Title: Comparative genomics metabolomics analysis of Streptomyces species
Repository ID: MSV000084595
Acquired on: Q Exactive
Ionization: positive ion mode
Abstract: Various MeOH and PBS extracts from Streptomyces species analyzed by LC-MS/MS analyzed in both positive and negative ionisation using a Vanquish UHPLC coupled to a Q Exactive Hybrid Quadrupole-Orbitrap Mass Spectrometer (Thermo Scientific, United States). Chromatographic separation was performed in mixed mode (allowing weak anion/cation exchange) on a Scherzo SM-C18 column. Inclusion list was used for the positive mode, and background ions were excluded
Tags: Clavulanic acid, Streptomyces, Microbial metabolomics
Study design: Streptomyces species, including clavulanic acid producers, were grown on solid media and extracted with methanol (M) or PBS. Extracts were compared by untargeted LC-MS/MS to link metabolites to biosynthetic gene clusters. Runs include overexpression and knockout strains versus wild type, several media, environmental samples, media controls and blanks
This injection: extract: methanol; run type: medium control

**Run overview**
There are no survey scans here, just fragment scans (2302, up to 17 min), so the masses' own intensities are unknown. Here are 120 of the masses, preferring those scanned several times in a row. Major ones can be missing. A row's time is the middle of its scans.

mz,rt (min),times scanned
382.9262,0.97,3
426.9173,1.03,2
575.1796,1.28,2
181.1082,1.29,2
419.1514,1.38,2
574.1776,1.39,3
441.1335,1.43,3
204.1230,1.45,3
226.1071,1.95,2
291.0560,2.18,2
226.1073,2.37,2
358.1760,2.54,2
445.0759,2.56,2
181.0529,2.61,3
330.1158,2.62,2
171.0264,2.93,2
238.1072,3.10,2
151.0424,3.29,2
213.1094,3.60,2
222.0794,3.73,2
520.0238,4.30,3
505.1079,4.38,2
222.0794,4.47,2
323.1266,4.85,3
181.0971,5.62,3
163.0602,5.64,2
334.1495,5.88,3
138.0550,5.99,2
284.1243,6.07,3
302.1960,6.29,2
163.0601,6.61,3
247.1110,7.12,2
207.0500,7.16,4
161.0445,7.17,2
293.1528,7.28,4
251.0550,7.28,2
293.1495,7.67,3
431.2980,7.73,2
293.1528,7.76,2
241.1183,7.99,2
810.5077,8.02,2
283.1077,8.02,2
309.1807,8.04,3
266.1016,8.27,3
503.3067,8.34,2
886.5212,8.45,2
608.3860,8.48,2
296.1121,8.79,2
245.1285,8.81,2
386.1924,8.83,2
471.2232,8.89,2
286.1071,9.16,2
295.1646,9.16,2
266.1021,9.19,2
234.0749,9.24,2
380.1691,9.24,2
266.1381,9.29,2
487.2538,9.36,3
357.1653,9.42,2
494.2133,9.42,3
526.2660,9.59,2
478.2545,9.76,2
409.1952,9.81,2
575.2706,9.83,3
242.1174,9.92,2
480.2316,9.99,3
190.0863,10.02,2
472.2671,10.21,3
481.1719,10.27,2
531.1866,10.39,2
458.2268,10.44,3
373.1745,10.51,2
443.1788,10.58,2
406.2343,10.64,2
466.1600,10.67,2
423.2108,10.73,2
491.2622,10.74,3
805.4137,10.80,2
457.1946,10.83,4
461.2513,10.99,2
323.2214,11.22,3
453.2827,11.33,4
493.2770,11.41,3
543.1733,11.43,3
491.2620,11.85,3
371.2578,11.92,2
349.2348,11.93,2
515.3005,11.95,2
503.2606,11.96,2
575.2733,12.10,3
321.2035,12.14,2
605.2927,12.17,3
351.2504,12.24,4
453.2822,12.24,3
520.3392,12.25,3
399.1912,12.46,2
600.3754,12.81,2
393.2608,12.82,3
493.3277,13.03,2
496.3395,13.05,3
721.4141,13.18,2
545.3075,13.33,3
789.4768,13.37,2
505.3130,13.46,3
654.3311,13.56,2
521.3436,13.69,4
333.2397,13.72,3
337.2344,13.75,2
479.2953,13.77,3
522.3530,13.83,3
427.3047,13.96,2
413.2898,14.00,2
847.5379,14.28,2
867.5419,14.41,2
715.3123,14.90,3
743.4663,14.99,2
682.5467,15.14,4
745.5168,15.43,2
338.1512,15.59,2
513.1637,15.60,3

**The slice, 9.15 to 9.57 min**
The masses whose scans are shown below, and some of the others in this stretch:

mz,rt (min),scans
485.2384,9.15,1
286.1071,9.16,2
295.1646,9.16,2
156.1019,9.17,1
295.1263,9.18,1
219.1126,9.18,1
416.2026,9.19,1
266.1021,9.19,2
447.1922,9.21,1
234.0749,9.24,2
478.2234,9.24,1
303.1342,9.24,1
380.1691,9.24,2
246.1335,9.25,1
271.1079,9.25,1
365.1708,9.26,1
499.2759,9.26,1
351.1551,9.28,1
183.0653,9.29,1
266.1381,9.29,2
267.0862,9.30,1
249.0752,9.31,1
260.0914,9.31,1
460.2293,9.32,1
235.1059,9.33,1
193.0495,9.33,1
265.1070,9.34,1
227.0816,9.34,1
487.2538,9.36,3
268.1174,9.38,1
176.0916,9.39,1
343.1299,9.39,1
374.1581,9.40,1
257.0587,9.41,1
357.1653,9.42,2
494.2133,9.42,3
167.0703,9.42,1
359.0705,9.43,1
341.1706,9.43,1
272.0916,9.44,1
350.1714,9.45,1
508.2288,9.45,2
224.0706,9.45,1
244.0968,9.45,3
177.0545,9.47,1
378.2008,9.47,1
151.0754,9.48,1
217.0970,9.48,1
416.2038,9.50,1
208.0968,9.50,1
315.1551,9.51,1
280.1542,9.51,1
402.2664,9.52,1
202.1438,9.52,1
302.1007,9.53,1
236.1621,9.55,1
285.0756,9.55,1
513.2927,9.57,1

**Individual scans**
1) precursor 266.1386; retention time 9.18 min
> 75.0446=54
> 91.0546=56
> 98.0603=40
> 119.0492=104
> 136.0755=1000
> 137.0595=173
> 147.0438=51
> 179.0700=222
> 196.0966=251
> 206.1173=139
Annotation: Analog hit: 3-hydroxypentanoyl tyrosine | CCC(O)CC(=O)NC(Cc1ccc(O)cc1)C(=O)O | [M+H]+ | delta -15.9949 | -O. Likely C14H19NO4, observed as [M+H]+. Likely change: one oxygen fewer (a deoxy form).
Peaks:
206.1173 = C12H16NO2+ loss of C2H4O2
196.0966 = C10H14NO3+ loss of C4H6O
179.0700 = C10H11O3+ loss of C4H9NO
147.0438 = C9H7O2+
137.0595 = C8H9O2+
136.0755 = C8H10NO+
119.0492 = C8H7O+
91.0546 = C7H7+

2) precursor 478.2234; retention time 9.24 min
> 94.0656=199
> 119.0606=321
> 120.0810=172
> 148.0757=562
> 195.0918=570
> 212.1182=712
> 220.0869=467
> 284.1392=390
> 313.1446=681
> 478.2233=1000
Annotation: Likely formula C29H27N5O2 ([M+H]+, ion C29H28N5O2+).
Peaks:
478.2233 = precursor
313.1446 = C20H17N4+
284.1392 = C16H18N3O2+
220.0869 = C14H10N3+
212.1182 = C13H14N3+
195.0918 = C13H11N2+
148.0757 = C9H10NO+
120.0810 = C8H10N+
119.0606 = C7H7N2+
94.0656 = C6H8N+

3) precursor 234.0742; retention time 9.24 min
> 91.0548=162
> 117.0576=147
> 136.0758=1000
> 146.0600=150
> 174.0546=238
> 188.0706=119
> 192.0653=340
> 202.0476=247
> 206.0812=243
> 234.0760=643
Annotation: Likely formula C12H11NO4 ([M+H]+, ion C12H12NO4+).
Peaks:
234.0760 = precursor
206.0812 = C11H12NO3+ loss of CO
192.0653 = C10H10NO3+ loss of C2H2O
188.0706 = C11H10NO2+ loss of CH2O2
174.0546 = C10H8NO2+ loss of C2H4O2
146.0600 = C9H8NO+ loss of C3H4O3
136.0758 = C8H10NO+ loss of C4H2O3
117.0576 = C8H7N+•
91.0548 = C7H7+

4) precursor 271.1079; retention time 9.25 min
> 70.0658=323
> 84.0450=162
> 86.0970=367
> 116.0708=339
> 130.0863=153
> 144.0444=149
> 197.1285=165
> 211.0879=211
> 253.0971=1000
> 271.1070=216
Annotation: Tentative composition C15H15N2O3+. Another ion of the same compound would help confirm this.
Peaks:
271.1070 = precursor
253.0971 = C15H13N2O2+ loss of H2O
211.0879 = C13H11N2O+ loss of C2H4O2
144.0444 = C9H6NO+
116.0708 = C5H10NO2+
84.0450 = C4H6NO+
70.0658 = C4H8N+

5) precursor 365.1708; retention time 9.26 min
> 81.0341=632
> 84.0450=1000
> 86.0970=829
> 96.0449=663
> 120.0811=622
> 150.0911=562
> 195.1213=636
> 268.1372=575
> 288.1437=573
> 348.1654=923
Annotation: Tentative composition C18H25N2O6+.
Peaks:
150.0911 = C9H12NO+
120.0811 = C8H10N+
96.0449 = C5H6NO+
86.0970 = C5H12N+
84.0450 = C4H6NO+
81.0341 = C5H5O+

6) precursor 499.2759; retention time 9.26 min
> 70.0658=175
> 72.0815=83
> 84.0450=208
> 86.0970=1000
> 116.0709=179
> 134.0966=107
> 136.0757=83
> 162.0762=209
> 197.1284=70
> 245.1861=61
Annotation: Tentative composition C23H39N4O8+.
Peaks:
245.1861 = C12H25N2O3+
197.1284 = C10H17N2O2+
162.0762 = C6H12NO4+
136.0757 = C8H10NO+
134.0966 = C9H12N+
116.0709 = C5H10NO2+
86.0970 = C5H12N+
84.0450 = C4H6NO+
72.0815 = C4H10N+
70.0658 = C4H8N+

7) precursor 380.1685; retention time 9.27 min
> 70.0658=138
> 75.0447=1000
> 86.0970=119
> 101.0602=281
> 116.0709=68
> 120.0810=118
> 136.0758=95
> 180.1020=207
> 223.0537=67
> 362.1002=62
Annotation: Tentative composition C19H26NO7+.
Peaks:
180.1020 = C10H14NO2+
136.0758 = C8H10NO+
120.0810 = C8H10N+
116.0709 = C5H10NO2+
101.0602 = C5H9O2+
86.0970 = C5H12N+
75.0447 = C3H7O2+
70.0658 = C4H8N+

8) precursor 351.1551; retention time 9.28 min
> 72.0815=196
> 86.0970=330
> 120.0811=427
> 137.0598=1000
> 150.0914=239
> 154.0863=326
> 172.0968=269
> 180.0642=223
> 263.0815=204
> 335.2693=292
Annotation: Tentative composition C17H23N2O6+.
Peaks:
263.0815 = C16H11N2O2+
172.0968 = C8H14NO3+
154.0863 = C8H12NO2+
150.0914 = C9H12NO+
137.0598 = C8H9O2+
120.0811 = C8H10N+
86.0970 = C5H12N+
72.0815 = C4H10N+

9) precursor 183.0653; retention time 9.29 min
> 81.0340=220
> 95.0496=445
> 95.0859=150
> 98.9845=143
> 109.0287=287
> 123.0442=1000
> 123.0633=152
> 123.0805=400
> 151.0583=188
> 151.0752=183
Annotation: Likely formula C9H10O4 ([M+H]+, ion C9H11O4+).
Peaks:
123.0442 = C7H7O2+ loss of C2H4O2
109.0287 = C6H5O2+ loss of C3H6O2
95.0859 = C7H11+ loss of C2O4
95.0496 = C6H7O+ loss of C3H4O3
81.0340 = C5H5O+

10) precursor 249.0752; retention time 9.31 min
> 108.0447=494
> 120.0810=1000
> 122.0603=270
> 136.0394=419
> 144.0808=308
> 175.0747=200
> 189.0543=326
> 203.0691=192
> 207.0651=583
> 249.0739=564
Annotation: Losses from the precursor: C2H2O to 207.0651, CH2O2 to 203.0691, C2H4O2 to 189.0543, C2H2O3 to 175.0747. By mass alone: 144.0808 C10H10N+, 108.0447 C6H6NO+.

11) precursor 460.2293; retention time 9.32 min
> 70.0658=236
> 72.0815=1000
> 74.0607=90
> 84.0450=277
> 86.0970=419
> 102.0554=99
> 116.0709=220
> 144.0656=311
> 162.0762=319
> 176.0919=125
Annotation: By mass alone: 162.0762 C6H12NO4+, 144.0656 C6H10NO3+, 116.0709 C5H10NO2+, 102.0554 C4H8NO2+, 86.0970 C5H12N+, 84.0450 C4H6NO+.

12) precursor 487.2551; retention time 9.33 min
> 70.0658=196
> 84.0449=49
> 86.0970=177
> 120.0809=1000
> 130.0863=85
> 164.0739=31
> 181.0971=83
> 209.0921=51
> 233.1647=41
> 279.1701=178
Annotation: Likely formula C25H34N4O6 ([M+H]+, ion C25H35N4O6+).
Peaks:
279.1701 = C15H23N2O3+
233.1647 = C14H21N2O+
209.0921 = C10H13N2O3+
181.0971 = C9H13N2O2+
130.0863 = C6H12NO2+
120.0809 = C8H10N+
86.0970 = C5H12N+
84.0449 = C4H6NO+
70.0658 = C4H8N+

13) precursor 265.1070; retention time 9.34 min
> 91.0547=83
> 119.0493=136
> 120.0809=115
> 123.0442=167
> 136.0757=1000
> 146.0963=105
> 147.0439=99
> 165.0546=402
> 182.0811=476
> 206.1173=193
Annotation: Losses from the precursor: C6H10O4 to 119.0493. By mass alone: 146.0963 C10H12N+, 136.0757 C8H10NO+, 123.0442 C7H7O2+, 120.0809 C8H10N+, 91.0547 C7H7+.

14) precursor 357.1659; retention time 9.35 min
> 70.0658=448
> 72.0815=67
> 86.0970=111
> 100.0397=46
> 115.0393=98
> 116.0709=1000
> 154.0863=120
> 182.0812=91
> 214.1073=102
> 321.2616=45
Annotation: Likely formula C16H24N2O7 ([M+H]+, ion C16H25N2O7+). Likely class: Carboxylic acids and derivatives.
Peaks:
214.1073 = C10H16NO4+
182.0812 = C9H12NO3+
154.0863 = C8H12NO2+
116.0709 = C5H10NO2+
115.0393 = C5H7O3+
100.0397 = C4H6NO2+
86.0970 = C5H12N+
72.0815 = C4H10N+
70.0658 = C4H8N+

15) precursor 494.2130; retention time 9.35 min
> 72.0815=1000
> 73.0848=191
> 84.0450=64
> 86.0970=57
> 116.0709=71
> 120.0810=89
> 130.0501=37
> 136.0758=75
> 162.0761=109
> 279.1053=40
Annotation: By mass alone: 162.0761 C6H12NO4+, 136.0758 C8H10NO+, 120.0810 C8H10N+, 116.0709 C5H10NO2+, 86.0970 C5H12N+, 84.0450 C4H6NO+.

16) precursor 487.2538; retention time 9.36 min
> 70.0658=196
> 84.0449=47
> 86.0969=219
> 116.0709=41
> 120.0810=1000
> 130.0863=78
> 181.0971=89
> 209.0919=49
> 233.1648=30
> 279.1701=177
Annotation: Likely formula C25H34N4O6 ([M+H]+, ion C25H35N4O6+).
Peaks:
279.1701 = C15H23N2O3+
209.0919 = C10H13N2O3+
181.0971 = C9H13N2O2+
130.0863 = C6H12NO2+
120.0810 = C8H10N+
116.0709 = C5H10NO2+
86.0969 = C5H12N+
84.0449 = C4H6NO+
70.0658 = C4H8N+

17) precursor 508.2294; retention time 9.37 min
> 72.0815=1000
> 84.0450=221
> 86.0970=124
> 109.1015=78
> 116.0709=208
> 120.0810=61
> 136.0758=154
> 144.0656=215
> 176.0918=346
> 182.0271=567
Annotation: By mass alone: 144.0656 C6H10NO3+, 136.0758 C8H10NO+, 120.0810 C8H10N+, 116.0709 C5H10NO2+, 109.1015 C8H13+, 86.0970 C5H12N+, 84.0450 C4H6NO+.

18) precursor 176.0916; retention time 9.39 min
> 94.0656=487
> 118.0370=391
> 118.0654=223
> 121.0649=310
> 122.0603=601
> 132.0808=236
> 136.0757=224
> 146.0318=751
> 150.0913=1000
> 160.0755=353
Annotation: Likely formula C7H13NO4 ([M+H]+, ion C7H14NO4+). Some main peaks are unassigned, so the spectrum may be mixed.

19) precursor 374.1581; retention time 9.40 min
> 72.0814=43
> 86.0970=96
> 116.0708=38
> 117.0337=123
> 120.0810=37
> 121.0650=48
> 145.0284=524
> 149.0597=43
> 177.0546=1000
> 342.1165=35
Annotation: Ion formula C20H24NO6+; adduct and structure open.
Peaks:
177.0546 = C10H9O3+
149.0597 = C9H9O2+
145.0284 = C9H5O2+
121.0650 = C8H9O+
117.0337 = C8H5O+
86.0970 = C5H12N+
72.0814 = C4H10N+

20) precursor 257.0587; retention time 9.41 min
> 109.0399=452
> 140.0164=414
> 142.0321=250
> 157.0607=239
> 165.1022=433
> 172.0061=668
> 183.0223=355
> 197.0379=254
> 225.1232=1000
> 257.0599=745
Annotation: Losses from the precursor: C2H4O2 to 197.0379. By mass alone: 165.1022 C9H13N2O+, 157.0607 C6H9N2O3+, 109.0399 C5H5N2O+.

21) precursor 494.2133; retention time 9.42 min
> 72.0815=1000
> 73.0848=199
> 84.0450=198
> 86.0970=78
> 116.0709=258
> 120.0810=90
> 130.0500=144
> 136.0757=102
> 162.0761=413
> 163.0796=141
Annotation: By mass alone: 162.0761 C6H12NO4+, 136.0757 C8H10NO+, 130.0500 C5H8NO3+, 120.0810 C8H10N+, 116.0709 C5H10NO2+, 86.0970 C5H12N+, 84.0450 C4H6NO+.

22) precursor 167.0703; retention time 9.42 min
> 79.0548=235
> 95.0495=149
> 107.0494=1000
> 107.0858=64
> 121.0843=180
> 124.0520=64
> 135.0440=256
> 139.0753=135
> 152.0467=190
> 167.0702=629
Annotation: Ion formula C9H11O3+; adduct and structure open.
Peaks:
167.0702 = precursor
152.0467 = C8H8O3+•
139.0753 = C8H11O2+ loss of CO
135.0440 = C8H7O2+ loss of CH4O
107.0494 = C7H7O+ loss of C2H4O2
95.0495 = C6H7O+ loss of C3H4O2
79.0548 = C6H7+ loss of C3H4O3

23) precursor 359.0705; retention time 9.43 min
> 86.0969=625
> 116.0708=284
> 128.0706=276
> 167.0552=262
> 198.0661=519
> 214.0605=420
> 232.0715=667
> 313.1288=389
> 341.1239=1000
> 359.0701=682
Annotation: By mass alone: 128.0706 C6H10NO2+, 116.0708 C5H10NO2+, 86.0969 C5H12N+.

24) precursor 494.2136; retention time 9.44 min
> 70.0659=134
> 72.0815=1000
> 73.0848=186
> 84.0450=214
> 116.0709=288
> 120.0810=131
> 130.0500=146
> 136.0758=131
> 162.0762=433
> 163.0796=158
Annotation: By mass alone: 162.0762 C6H12NO4+, 136.0758 C8H10NO+, 130.0500 C5H8NO3+, 120.0810 C8H10N+, 116.0709 C5H10NO2+, 84.0450 C4H6NO+.

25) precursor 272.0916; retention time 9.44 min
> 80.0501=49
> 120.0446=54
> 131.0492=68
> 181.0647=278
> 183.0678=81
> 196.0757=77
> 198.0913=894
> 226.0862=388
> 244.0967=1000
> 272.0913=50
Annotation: Ion formula C15H14NO4+; adduct and structure open. Likely class: Carboxylic acids and derivatives.
Peaks:
272.0913 = precursor
244.0967 = C14H14NO3+ loss of CO
226.0862 = C14H12NO2+ loss of CH2O2
198.0913 = C13H12NO+ loss of C2H2O3
196.0757 = C13H10NO+ loss of C2H4O3
181.0647 = C13H9O+ loss of C2H5NO3
131.0492 = C9H7O+
120.0446 = C7H6NO+
80.0501 = C5H6N+

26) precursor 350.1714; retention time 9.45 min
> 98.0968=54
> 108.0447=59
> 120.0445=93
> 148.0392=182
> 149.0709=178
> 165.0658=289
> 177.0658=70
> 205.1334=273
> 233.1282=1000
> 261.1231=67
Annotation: Tentative composition C17H24N3O5+.
Peaks:
261.1231 = C14H17N2O3+ loss of C3H7NO2
233.1282 = C13H17N2O2+
205.1334 = C12H17N2O+
177.0658 = C9H9N2O2+
165.0658 = C8H9N2O2+
149.0709 = C8H9N2O+
148.0392 = C8H6NO2+
120.0445 = C7H6NO+
108.0447 = C6H6NO+
98.0968 = C6H12N+

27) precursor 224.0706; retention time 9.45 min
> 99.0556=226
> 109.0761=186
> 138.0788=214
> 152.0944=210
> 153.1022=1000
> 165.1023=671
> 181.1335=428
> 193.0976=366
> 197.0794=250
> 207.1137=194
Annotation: By mass alone: 109.0761 C6H9N2+, 99.0556 C4H7N2O+.

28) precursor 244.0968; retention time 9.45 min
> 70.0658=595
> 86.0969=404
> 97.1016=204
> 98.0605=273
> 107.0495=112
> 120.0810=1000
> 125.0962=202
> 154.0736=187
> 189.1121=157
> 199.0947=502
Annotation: Tentative composition C14H14NO3+. Another ion of the same compound would help confirm this.
Peaks:
120.0810 = C8H10N+
107.0495 = C7H7O+
98.0605 = C5H8NO+
70.0658 = C4H8N+

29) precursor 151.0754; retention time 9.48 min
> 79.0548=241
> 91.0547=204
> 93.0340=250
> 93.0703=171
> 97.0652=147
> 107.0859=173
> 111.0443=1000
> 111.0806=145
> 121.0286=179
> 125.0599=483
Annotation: Ion formula C9H11O2+; adduct and structure open.
Peaks:
125.0599 = C7H9O2+ loss of C2H2
121.0286 = C7H5O2+ loss of C2H6
111.0443 = C6H7O2+ loss of C3H4
107.0859 = C8H11+ loss of CO2
97.0652 = C6H9O+ loss of C3H2O
93.0703 = C7H9+ loss of C2H2O2
93.0340 = C6H5O+ loss of C3H6O
91.0547 = C7H7+ loss of C2H4O2
79.0548 = C6H7+ loss of C3H4O2

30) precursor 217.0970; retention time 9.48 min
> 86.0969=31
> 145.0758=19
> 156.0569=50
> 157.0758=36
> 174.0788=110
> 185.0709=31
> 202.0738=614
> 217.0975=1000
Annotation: Likely formula C12H12N2O2 ([M+H]+, ion C12H13N2O2+).
Peaks:
217.0975 = precursor
202.0738 = C11H10N2O2+•
185.0709 = C11H9N2O+ loss of CH4O
174.0788 = C10H10N2O+•
157.0758 = C10H9N2+ loss of C2H4O2

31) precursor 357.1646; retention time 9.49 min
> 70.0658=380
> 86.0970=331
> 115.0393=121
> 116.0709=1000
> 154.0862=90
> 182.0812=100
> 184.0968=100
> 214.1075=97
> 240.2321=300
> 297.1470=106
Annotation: Likely formula C16H24N2O7 ([M+H]+, ion C16H25N2O7+). Likely class: Carboxylic acids and derivatives.
Peaks:
214.1075 = C10H16NO4+
184.0968 = C9H14NO3+
182.0812 = C9H12NO3+
154.0862 = C8H12NO2+
116.0709 = C5H10NO2+
115.0393 = C5H7O3+
86.0970 = C5H12N+
70.0658 = C4H8N+

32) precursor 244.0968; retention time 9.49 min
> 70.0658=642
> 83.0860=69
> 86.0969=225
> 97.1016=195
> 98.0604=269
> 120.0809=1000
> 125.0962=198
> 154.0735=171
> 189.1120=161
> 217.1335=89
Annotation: Tentative composition C14H14NO3+. Another ion of the same compound would help confirm this.
Peaks:
120.0809 = C8H10N+
98.0604 = C5H8NO+
70.0658 = C4H8N+

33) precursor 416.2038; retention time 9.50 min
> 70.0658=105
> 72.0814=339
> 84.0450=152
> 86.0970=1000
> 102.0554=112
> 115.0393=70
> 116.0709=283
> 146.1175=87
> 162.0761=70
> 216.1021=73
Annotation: By mass alone: 162.0761 C6H12NO4+, 146.1175 C7H16NO2+, 116.0709 C5H10NO2+, 115.0393 C5H7O3+, 102.0554 C4H8NO2+, 86.0970 C5H12N+, 84.0450 C4H6NO+.

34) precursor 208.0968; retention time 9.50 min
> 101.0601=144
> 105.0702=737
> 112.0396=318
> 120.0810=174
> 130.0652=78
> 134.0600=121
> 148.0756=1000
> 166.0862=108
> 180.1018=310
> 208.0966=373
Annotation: Ion formula C11H14NO3+; adduct and structure open.
Peaks:
208.0966 = precursor
180.1018 = C10H14NO2+ loss of CO
166.0862 = C9H12NO2+ loss of C2H2O
148.0756 = C9H10NO+ loss of C2H4O2
134.0600 = C8H8NO+ loss of C3H6O2
130.0652 = C9H8N+ loss of C2H6O3
120.0810 = C8H10N+ loss of C3H4O3
112.0396 = C5H6NO2+ loss of C6H8O
105.0702 = C8H9+
101.0601 = C5H9O2+

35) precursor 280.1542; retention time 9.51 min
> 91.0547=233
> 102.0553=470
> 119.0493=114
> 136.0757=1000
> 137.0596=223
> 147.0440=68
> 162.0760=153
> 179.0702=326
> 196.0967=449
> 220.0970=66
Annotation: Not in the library, but it fragments like 3-hydroxypentanoyl tyrosine (CCC(O)CC(=O)NC(Cc1ccc(O)cc1)C(=O)O) offset by -1.9793 = +CH2 -O. So [M+H]+ of C15H21NO4. The formula is firmer than the structure.
Peaks:
220.0970 = C12H14NO3+ loss of C3H8O
196.0967 = C10H14NO3+ loss of C5H8O
179.0702 = C10H11O3+
147.0440 = C9H7O2+
137.0596 = C8H9O2+
136.0757 = C8H10NO+
119.0493 = C8H7O+
91.0547 = C7H7+

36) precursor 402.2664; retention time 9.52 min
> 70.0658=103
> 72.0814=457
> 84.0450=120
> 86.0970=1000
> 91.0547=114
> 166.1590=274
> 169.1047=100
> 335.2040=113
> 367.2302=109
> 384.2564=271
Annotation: Losses from the precursor: H2O to 384.2564, H2O + NH3 to 367.2302. By mass alone: 166.1590 C11H20N+, 91.0547 C7H7+, 86.0970 C5H12N+, 84.0450 C4H6NO+.

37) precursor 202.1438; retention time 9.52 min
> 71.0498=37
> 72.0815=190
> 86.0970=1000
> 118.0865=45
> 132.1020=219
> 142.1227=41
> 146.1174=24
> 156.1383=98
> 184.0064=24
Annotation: Likely formula C10H19NO3 ([M+H]+, ion C10H20NO3+).
Peaks:
156.1383 = C9H18NO+ loss of CH2O2
142.1227 = C8H16NO+ loss of C2H4O2
132.1020 = C6H14NO2+ loss of C4H6O
118.0865 = C5H12NO2+ loss of C5H8O
86.0970 = C5H12N+
72.0815 = C4H10N+

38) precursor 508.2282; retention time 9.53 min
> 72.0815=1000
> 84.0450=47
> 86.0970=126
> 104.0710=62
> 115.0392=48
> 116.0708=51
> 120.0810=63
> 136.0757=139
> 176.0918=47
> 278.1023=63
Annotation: By mass alone: 136.0757 C8H10NO+, 120.0810 C8H10N+, 116.0708 C5H10NO2+, 104.0710 C4H10NO2+, 86.0970 C5H12N+.

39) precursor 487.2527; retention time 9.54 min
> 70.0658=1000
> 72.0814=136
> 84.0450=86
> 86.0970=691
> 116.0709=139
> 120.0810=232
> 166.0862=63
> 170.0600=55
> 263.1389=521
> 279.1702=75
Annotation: Ion formula C25H35N4O6+; adduct and structure open.
Peaks:
279.1702 = C15H23N2O3+
263.1389 = C14H19N2O3+
170.0600 = C11H8NO+
166.0862 = C9H12NO2+
120.0810 = C8H10N+
116.0709 = C5H10NO2+
86.0970 = C5H12N+
84.0450 = C4H6NO+
72.0814 = C4H10N+
70.0658 = C4H8N+

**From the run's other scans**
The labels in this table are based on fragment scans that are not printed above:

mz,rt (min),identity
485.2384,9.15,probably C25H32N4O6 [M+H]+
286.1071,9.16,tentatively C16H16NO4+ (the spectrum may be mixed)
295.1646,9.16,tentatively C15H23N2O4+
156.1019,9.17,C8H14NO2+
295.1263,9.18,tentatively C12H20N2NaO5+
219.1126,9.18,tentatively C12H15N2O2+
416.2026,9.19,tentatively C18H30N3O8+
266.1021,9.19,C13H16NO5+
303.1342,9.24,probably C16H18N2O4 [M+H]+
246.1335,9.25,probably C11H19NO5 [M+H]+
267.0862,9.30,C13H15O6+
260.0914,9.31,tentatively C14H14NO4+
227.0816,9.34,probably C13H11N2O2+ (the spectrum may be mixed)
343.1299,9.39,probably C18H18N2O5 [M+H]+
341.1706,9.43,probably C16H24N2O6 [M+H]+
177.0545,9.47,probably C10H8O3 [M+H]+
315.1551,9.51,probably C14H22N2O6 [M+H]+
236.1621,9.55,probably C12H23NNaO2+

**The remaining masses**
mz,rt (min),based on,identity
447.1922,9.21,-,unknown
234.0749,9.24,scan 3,probably C12H11NO4 [M+H]+
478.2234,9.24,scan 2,probably C29H27N5O2 [M+H]+
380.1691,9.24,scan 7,tentatively C19H26NO7+
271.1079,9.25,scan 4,tentatively C15H15N2O3+
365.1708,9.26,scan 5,tentatively C18H25N2O6+
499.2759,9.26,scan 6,tentatively C23H39N4O8+
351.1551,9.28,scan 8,tentatively C17H23N2O6+
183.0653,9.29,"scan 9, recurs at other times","probably C9H10O4 [M+H]+ (perhaps background, or a peak's tail)"
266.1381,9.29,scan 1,probably C14H19NO4 [M+H]+
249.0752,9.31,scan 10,unknown
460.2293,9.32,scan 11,unknown
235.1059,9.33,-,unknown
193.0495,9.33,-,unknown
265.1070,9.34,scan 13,unknown
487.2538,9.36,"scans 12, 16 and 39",probably C25H34N4O6 [M+H]+
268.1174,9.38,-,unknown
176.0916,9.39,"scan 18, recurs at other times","probably C7H13NO4 [M+H]+ (the spectrum may be mixed) (perhaps background, or a peak's tail)"
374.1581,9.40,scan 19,C20H24NO6+
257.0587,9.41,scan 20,unknown
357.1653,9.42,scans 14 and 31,probably C16H24N2O7 [M+H]+
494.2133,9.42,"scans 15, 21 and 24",unknown
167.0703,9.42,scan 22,C9H11O3+
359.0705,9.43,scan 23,unknown
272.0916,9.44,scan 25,C15H14NO4+
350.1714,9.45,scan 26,tentatively C17H24N3O5+
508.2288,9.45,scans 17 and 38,unknown
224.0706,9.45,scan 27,unknown
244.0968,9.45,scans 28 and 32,tentatively C14H14NO3+
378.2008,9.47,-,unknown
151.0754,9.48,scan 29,C9H11O2+
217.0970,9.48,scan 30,probably C12H12N2O2 [M+H]+
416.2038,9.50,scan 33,unknown
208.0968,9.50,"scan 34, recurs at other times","C11H14NO3+ (perhaps background, or a peak's tail)"
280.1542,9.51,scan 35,probably C15H21NO4 [M+H]+
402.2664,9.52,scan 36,unknown
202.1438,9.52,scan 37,probably C10H19NO3 [M+H]+
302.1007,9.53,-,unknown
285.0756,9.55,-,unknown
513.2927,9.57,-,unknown